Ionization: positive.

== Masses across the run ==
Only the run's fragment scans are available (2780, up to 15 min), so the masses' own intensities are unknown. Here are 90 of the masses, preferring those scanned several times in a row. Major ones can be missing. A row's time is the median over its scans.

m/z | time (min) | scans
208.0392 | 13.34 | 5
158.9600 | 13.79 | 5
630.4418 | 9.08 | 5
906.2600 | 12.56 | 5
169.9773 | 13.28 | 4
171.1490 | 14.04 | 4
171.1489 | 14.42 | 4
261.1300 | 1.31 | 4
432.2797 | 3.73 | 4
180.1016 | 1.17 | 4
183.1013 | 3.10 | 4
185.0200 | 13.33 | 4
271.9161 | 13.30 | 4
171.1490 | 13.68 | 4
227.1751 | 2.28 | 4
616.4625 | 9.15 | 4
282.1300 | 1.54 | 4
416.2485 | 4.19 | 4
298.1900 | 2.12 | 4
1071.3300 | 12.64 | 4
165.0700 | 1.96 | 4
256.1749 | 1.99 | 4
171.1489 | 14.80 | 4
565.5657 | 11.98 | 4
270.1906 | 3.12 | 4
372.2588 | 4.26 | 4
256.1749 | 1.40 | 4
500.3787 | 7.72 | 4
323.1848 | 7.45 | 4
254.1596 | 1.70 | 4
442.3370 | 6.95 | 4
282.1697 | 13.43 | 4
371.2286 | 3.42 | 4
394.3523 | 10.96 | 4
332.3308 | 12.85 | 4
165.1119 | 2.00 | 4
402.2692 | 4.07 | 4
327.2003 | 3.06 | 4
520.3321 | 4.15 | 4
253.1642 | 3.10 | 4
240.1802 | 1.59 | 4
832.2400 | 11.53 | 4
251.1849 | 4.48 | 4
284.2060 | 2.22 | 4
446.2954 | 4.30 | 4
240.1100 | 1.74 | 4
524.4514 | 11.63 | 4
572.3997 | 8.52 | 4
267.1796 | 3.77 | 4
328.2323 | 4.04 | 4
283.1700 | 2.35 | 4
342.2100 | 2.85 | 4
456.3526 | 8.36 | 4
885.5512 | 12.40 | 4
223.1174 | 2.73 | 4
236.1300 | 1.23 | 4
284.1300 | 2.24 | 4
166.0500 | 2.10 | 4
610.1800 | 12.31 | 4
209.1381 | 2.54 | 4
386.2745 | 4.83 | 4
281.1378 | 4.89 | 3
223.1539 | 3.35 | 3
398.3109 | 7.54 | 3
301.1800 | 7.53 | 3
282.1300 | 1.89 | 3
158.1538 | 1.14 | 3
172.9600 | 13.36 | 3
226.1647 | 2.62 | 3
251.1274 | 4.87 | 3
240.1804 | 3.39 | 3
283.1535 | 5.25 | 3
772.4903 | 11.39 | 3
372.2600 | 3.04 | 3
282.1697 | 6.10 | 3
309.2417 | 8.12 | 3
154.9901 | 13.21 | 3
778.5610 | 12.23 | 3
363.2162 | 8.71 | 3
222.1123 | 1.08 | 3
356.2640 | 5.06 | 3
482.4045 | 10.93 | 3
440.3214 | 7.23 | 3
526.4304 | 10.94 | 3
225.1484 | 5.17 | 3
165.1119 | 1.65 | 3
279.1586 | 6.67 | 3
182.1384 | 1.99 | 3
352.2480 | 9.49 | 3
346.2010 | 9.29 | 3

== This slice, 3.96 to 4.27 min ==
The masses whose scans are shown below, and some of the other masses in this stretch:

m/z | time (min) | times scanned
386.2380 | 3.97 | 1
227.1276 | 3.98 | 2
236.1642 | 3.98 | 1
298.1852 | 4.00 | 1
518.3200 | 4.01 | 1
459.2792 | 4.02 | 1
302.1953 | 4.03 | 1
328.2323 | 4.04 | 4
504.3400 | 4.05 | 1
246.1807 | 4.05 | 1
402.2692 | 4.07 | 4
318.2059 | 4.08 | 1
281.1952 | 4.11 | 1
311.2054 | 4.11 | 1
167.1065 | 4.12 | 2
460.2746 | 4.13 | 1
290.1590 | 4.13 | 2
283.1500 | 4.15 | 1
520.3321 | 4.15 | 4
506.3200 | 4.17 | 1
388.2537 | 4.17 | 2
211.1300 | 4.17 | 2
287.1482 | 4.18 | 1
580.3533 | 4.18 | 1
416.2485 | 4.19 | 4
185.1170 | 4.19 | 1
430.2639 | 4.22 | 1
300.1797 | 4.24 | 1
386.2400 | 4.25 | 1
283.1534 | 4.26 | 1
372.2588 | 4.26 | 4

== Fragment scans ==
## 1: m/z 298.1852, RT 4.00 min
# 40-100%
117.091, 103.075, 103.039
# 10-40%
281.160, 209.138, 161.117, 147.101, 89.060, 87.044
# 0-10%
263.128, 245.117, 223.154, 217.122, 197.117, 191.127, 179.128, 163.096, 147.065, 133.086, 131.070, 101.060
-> Likely formula C12H24O7 ([M+NH4]+, ion C12H28NO7+).
Peaks:
87.044: C4H7O2+
89.060: C4H9O2+
101.060: C5H9O2+
103.039: C4H7O3+
103.075: C5H11O2+
117.091: C6H13O2+
131.070: C6H11O3+
147.065: C6H11O4+
147.101: C7H15O3+
161.117: C8H17O3+
191.127: C9H19O4+
197.117: C11H17O3+
209.138: C9H21O5+ (loss of C3H7NO2)
223.154: C10H23O5+ (loss of C2H5NO2)
281.160: C12H25O7+ (loss of NH3)

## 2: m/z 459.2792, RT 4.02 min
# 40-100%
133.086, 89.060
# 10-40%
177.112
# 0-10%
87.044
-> The ion is C20H43O11+. Likely class: Organooxygen compounds.
Peaks:
87.044: C4H7O2+
89.060: C4H9O2+
177.112: C8H17O4+

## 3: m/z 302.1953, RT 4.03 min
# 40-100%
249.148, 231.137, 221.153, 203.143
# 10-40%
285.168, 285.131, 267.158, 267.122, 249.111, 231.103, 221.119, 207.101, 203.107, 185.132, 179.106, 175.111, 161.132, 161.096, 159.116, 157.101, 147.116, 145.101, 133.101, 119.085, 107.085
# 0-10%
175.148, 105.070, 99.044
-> Likely formula C15H24O5 ([M+NH4]+, ion C15H28NO5+).
Peaks:
99.044: C5H7O2+
105.070: C8H9+
107.085: C8H11+
119.085: C9H11+
157.101: C12H13+
161.096: C11H13O+
161.132: C12H17+
175.111: C12H15O+
175.148: C13H19+
185.132: C14H17+
203.107: C13H15O2+
203.143: C14H19O+
207.101: C12H15O3+
221.153: C14H21O2+
231.137: C15H19O2+
249.148: C15H21O3+ (loss of 2 H2O + NH3)
267.158: C15H23O4+ (loss of H2O + NH3)
285.168: C15H25O5+ (loss of NH3)

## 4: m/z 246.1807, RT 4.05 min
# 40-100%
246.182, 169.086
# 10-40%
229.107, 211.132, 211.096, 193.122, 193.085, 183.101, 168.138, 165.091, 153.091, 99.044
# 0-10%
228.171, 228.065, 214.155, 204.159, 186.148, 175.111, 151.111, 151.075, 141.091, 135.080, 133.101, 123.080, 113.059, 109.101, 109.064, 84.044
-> Tentative composition C11H24N3O3+. A better scan would help confirm this.

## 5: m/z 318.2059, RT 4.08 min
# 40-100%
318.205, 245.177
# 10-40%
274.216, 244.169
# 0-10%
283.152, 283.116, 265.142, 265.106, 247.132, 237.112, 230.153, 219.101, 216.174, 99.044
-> The ion is C19H28NO3+.
Peaks:
216.174: C15H22N+
219.101: C13H15O3+ (loss of C6H13N)
230.153: C15H20NO+ (loss of C4H8O2)
244.169: C16H22NO+ (loss of C3H6O2)
245.177: C16H23NO+•
274.216: C18H28NO+ (loss of CO2)
318.205: C19H28NO3+ precursor

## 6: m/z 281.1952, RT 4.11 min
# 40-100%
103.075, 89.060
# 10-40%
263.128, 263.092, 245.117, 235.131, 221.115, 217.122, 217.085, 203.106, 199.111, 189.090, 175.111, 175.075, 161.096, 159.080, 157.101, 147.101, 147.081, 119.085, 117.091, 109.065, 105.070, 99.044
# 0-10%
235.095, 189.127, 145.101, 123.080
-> Likely formula C13H28O6 ([M+H]+, ion C13H29O6+). Likely class: Organooxygen compounds.
Peaks:
89.060: C4H9O2+
99.044: C5H7O2+
103.075: C5H11O2+
105.070: C8H9+
109.065: C7H9O+
117.091: C6H13O2+
119.085: C9H11+
123.080: C8H11O+
147.081: C10H11O+
147.101: C7H15O3+

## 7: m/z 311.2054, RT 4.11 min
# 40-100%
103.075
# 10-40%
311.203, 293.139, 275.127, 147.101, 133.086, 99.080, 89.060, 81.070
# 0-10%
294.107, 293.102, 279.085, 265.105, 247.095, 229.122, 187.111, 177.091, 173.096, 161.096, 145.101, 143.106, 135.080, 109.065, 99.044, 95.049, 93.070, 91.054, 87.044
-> Likely formula C14H30O7 ([M+H]+, ion C14H31O7+).
Possible structures for C14H30O7 [M+H]+ (probability):
COCCOCCOCCOCCOCCOCCOC 36%
not listed 64%
Peaks:
81.070: C6H9+
87.044: C4H7O2+
89.060: C4H9O2+
91.054: C7H7+
93.070: C7H9+
95.049: C6H7O+
99.044: C5H7O2+
99.080: C6H11O+
103.075: C5H11O2+
109.065: C7H9O+
135.080: C9H11O+
143.106: C8H15O2+
147.101: C7H15O3+
161.096: C11H13O+
311.203: C14H31O7+ precursor

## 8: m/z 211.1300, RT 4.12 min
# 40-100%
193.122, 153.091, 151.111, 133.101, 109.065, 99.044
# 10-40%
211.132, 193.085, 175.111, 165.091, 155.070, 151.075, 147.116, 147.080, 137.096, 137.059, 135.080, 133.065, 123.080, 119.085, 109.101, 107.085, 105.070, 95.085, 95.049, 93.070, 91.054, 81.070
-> The ion is C12H19O3+.
Peaks:
81.070: C6H9+
91.054: C7H7+
93.070: C7H9+
95.049: C6H7O+
95.085: C7H11+
99.044: C5H7O2+
105.070: C8H9+
107.085: C8H11+
109.065: C7H9O+
109.101: C8H13+
119.085: C9H11+ (loss of C3H8O3)
123.080: C8H11O+ (loss of C4H8O2)
133.065: C9H9O+
135.080: C9H11O+ (loss of C3H8O2)
137.059: C8H9O2+ (loss of C4H10O)
137.096: C9H13O+ (loss of C3H6O2)
147.080: C10H11O+
151.075: C9H11O2+ (loss of C3H8O)
151.111: C10H15O+ (loss of C2H4O2)
153.091: C9H13O2+ (loss of C3H6O)
155.070: C8H11O3+ (loss of C4H8)
165.091: C10H13O2+ (loss of C2H6O)
175.111: C12H15O+ (loss of 2 H2O)
193.122: C12H17O2+ (loss of H2O)
211.132: C12H19O3+ precursor

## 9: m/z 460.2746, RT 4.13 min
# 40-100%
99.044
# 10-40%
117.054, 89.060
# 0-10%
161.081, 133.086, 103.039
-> Likely formula C19H38O11 ([M+NH4]+, ion C19H42NO11+).
Peaks:
89.060: C4H9O2+
99.044: C5H7O2+
117.054: C5H9O3+
161.081: C7H13O4+

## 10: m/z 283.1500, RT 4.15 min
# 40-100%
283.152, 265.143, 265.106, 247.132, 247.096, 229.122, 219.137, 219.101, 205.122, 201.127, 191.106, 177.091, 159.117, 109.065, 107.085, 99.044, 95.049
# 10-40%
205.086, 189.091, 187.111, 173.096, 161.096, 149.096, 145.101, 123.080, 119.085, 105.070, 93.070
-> Fragments with one fitting formula: 119.085 C9H11+, 107.085 C8H11+, 105.070 C8H9+, 99.044 C5H7O2+, 93.070 C7H9+. No formula scored well. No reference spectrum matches.

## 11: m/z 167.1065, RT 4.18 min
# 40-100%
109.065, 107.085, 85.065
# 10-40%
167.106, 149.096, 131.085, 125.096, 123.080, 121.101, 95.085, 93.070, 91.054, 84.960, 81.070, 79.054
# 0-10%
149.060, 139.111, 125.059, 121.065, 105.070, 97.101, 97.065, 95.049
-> The ion is C10H15O2+.
Peaks:
79.054: C6H7+ (loss of C4H8O2)
81.070: C6H9+ (loss of C4H6O2)
85.065: C5H9O+ (loss of C5H6O)
91.054: C7H7+ (loss of C3H8O2)
93.070: C7H9+ (loss of C3H6O2)
95.049: C6H7O+ (loss of C4H8O)
95.085: C7H11+ (loss of C3H4O2)
97.065: C6H9O+ (loss of C4H6O)
97.101: C7H13+ (loss of C3H2O2)
105.070: C8H9+ (loss of C2H6O2)
107.085: C8H11+ (loss of C2H4O2)
109.065: C7H9O+ (loss of C3H6O)
121.065: C8H9O+ (loss of C2H6O)
123.080: C8H11O+ (loss of C2H4O)
125.059: C7H9O2+ (loss of C3H6)
125.096: C8H13O+ (loss of C2H2O)
131.085: C10H11+ (loss of 2 H2O)
139.111: C9H15O+ (loss of CO)
149.096: C10H13O+ (loss of H2O)
167.106: C10H15O2+ precursor

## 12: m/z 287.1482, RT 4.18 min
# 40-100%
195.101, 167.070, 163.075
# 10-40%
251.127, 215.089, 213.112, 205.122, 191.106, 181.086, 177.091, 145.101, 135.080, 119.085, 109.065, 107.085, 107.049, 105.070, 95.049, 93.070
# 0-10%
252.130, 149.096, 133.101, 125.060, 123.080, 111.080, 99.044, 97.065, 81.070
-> Tentative composition C14H23O6+.
Peaks:
81.070: C6H9+
93.070: C7H9+
95.049: C6H7O+
97.065: C6H9O+
99.044: C5H7O2+
105.070: C8H9+
107.049: C7H7O+
107.085: C8H11+
109.065: C7H9O+
111.080: C7H11O+
119.085: C9H11+
123.080: C8H11O+
125.060: C7H9O2+
135.080: C9H11O+
149.096: C10H13O+
167.070: C9H11O3+
177.091: C11H13O2+
181.086: C10H13O3+
191.106: C12H15O2+
195.101: C11H15O3+ (loss of C3H8O3)
205.122: C13H17O2+
213.112: C11H17O4+ (loss of C3H6O2)
251.127: C14H19O4+ (loss of 2 H2O)

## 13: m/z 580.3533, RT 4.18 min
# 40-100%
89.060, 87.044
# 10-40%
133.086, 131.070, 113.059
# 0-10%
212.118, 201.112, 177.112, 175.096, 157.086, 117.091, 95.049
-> Tentative composition C24H54NO14+. Likely class: Organooxygen compounds.
Possible structures for C24H50O14 [M+NH4]+ (probability):
OCCOCCOCCOCCOCCOCCOCCOCCOCCOCCOCCOCCOO 20%
OCCOCCOCCOCCOCCOCCOOCCOCCOCCOCCOCCOCCO 4%
not listed 76%
Peaks:
87.044: C4H7O2+
89.060: C4H9O2+
95.049: C6H7O+
113.059: C6H9O2+
117.091: C6H13O2+
131.070: C6H11O3+
157.086: C8H13O3+
175.096: C8H15O4+
177.112: C8H17O4+

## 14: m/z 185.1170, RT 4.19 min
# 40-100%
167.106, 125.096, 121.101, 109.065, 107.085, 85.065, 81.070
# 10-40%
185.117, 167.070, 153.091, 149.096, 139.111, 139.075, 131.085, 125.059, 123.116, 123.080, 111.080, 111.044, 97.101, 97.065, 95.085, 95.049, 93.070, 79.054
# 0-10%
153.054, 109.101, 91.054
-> Likely formula C10H16O3 ([M+H]+, ion C10H17O3+).
Possible structures for C10H16O3 [M+H]+ (probability):
3-isopropenyl-6-oxoheptanoic acid, C=C(C)C(CCC(C)=O)CC(=O)O 14%
not listed 86%
Peaks:
79.054: C6H7+
81.070: C6H9+
85.065: C5H9O+
91.054: C7H7+
93.070: C7H9+ (loss of C3H8O3)
95.049: C6H7O+ (loss of C4H10O2)
95.085: C7H11+ (loss of C3H6O3)
97.065: C6H9O+ (loss of C4H8O2)
97.101: C7H13+ (loss of C3H4O3)
107.085: C8H11+ (loss of C2H6O3)
109.065: C7H9O+ (loss of C3H8O2)
109.101: C8H13+ (loss of C2H4O3)
111.044: C6H7O2+ (loss of C4H10O)
111.080: C7H11O+ (loss of C3H6O2)
123.080: C8H11O+ (loss of C2H6O2)
123.116: C9H15+ (loss of CH2O3)
125.059: C7H9O2+ (loss of C3H8O)
125.096: C8H13O+ (loss of C2H4O2)
131.085: C10H11+ (loss of 3 H2O)
139.075: C8H11O2+ (loss of C2H6O)
139.111: C9H15O+ (loss of CH2O2)
149.096: C10H13O+ (loss of 2 H2O)
153.091: C9H13O2+ (loss of CH4O)
167.106: C10H15O2+ (loss of H2O)
185.117: C10H17O3+ precursor

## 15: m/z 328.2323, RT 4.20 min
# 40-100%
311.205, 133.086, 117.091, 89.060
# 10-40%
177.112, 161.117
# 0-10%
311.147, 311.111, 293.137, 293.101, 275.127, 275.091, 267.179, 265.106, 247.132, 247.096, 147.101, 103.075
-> Appears at about the same time as scan 7, and together they fit one molecule, C14H30O7, as [M+H]+ there and [M+NH4]+ here. Likely CCOCCOCCOCCOCCOCCOCCO (C14H30O7, [M+NH4]+).
Possible structures for C14H30O7 [M+NH4]+ (probability):
CCOCCOCCOCCOCCOCCOCCO 71%
not listed 29%
Peaks:
89.060: C4H9O2+
103.075: C5H11O2+ (*COCCOCC)
117.091: C6H13O2+ (*CCOCCOCC)
147.101: C7H15O3+ (*COCCOCCOCC)
161.117: C8H17O3+ (*CCOCCOCCOCC)
177.112: C8H17O4+
311.205: C14H31O7+ (loss of NH3)

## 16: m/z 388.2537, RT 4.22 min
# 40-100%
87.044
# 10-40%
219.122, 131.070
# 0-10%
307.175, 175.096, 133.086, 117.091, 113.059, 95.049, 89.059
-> Tentatively Octaethylene glycol, OCCOCCOCCOCCOCCOCCOCCOCCO (C16H34O9, [M+NH4]+).
Possible structures for C16H34O9 [M+NH4]+ (probability):
Octaethylene glycol, OCCOCCOCCOCCOCCOCCOCCOCCO 66%
not listed 34%
Peaks:
87.044: C4H7O2+
89.059: C4H9O2+
113.059: C6H9O2+
131.070: C6H11O3+
175.096: C8H15O4+
307.175: C14H27O7+

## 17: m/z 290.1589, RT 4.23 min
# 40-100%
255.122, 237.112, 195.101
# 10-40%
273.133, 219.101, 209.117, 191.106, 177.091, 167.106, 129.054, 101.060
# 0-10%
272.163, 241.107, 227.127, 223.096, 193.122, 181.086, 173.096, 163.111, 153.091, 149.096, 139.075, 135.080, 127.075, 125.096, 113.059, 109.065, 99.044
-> Likely formula C13H20O6 ([M+NH4]+, ion C13H24NO6+).
Peaks:
99.044: C5H7O2+
101.060: C5H9O2+
109.065: C7H9O+
125.096: C8H13O+
127.075: C7H11O2+
129.054: C6H9O3+
135.080: C9H11O+
139.075: C8H11O2+
149.096: C10H13O+
153.091: C9H13O2+
163.111: C11H15O+
167.106: C10H15O2+
173.096: C12H13O+
177.091: C11H13O2+
191.106: C12H15O2+
193.122: C12H17O2+
195.101: C11H15O3+
209.117: C12H17O3+
219.101: C13H15O3+
223.096: C12H15O4+
227.127: C12H19O4+ (loss of CH5NO2)
237.112: C13H17O4+ (loss of 2 H2O + NH3)
241.107: C12H17O5+
255.122: C13H19O5+ (loss of H2O + NH3)
273.133: C13H21O6+ (loss of NH3)

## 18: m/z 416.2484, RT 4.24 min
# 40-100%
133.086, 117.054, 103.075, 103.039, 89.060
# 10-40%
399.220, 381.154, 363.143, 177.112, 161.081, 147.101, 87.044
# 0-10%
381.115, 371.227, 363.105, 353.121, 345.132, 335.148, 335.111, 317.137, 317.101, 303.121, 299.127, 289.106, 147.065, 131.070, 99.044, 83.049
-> Tentatively COC(=O)COCCOCCOCCOCCOCCOCCOCCO or a related isomer (C17H34O10, [M+NH4]+).
Possible structures for C17H34O10 [M+NH4]+ (probability):
COC(=O)COCCOCCOCCOCCOCCOCCOCCO 34%
not listed 66%
Peaks:
83.049: C5H7O+
87.044: C4H7O2+
89.060: C4H9O2+
99.044: C5H7O2+
103.039: C4H7O3+
103.075: C5H11O2+
117.054: C5H9O3+
131.070: C6H11O3+
147.065: C6H11O4+
147.101: C7H15O3+
161.081: C7H13O4+
177.112: C8H17O4+
371.227: C16H35O9+ (loss of CH3NO)

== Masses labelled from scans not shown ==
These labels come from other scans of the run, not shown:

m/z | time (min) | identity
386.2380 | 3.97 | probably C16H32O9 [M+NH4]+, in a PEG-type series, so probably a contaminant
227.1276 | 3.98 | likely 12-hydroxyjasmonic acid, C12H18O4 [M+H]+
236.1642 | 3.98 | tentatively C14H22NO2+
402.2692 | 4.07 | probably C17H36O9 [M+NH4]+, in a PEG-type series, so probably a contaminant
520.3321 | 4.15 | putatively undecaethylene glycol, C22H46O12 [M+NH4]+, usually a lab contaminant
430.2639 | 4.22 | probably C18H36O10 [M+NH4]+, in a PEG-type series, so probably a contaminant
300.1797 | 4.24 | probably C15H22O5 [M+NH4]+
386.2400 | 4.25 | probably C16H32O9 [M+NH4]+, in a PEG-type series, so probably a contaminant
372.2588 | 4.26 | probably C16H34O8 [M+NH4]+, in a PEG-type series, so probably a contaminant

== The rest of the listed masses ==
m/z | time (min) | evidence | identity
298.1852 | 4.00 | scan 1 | probably C12H24O7 [M+NH4]+, in a PEG-type series, so probably a contaminant
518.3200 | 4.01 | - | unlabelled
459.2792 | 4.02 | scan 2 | C20H43O11+
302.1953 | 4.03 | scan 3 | probably C15H24O5 [M+NH4]+
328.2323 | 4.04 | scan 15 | likely CCOCCOCCOCCOCCOCCOCCO, C14H30O7 [M+NH4]+, usually a lab contaminant
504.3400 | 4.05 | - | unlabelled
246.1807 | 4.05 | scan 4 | tentatively C11H24N3O3+
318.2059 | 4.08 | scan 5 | C19H28NO3+
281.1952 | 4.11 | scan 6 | probably C13H28O6 [M+H]+
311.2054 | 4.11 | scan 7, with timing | probably [M+H]+ of the molecule that gives 328.2323 (likely CCOCCOCCOCCOCCOCCOCCO), usually a lab contaminant
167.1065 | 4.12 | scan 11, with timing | probably [M+H-H2O]+ of the molecule that gives 185.1170 (C10H16O3)
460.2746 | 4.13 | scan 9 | probably C19H38O11 [M+NH4]+
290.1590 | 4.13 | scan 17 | probably C13H20O6 [M+NH4]+
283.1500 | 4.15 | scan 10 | unlabelled
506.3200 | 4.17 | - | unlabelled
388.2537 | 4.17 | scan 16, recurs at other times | tentatively Octaethylene glycol, C16H34O9 [M+NH4]+, usually a lab contaminant (perhaps background, or a peak's tail)
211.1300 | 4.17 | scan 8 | C12H19O3+
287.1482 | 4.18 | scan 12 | tentatively C14H23O6+
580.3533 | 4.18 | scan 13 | tentatively C24H54NO14+, in a PEG-type series, so probably a contaminant
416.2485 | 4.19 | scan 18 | tentatively COC(=O)COCCOCCOCCOCCOCCOCCOCCO or an isomer, C17H34O10 [M+NH4]+, usually a lab contaminant
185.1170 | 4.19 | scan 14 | probably C10H16O3 [M+H]+
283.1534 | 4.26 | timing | probably [M+H]+ of the molecule that gives 300.1797 (C15H22O5)

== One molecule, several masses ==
- At 4.04 min, 2 masses probably come from one molecule, likely CCOCCOCCOCCOCCOCCOCCO (C14H30O7), usually a lab contaminant: 328.2323 [M+NH4]+ and 311.2054 [M+H]+.
- At 4.19 min, 2 masses probably come from one molecule, C10H16O3: 185.1170 [M+H]+ and 167.1065 [M+H-H2O]+.
- At 4.24 min, 2 masses probably come from one molecule, C15H22O5: 300.1797 [M+NH4]+ and 283.1534 [M+H]+.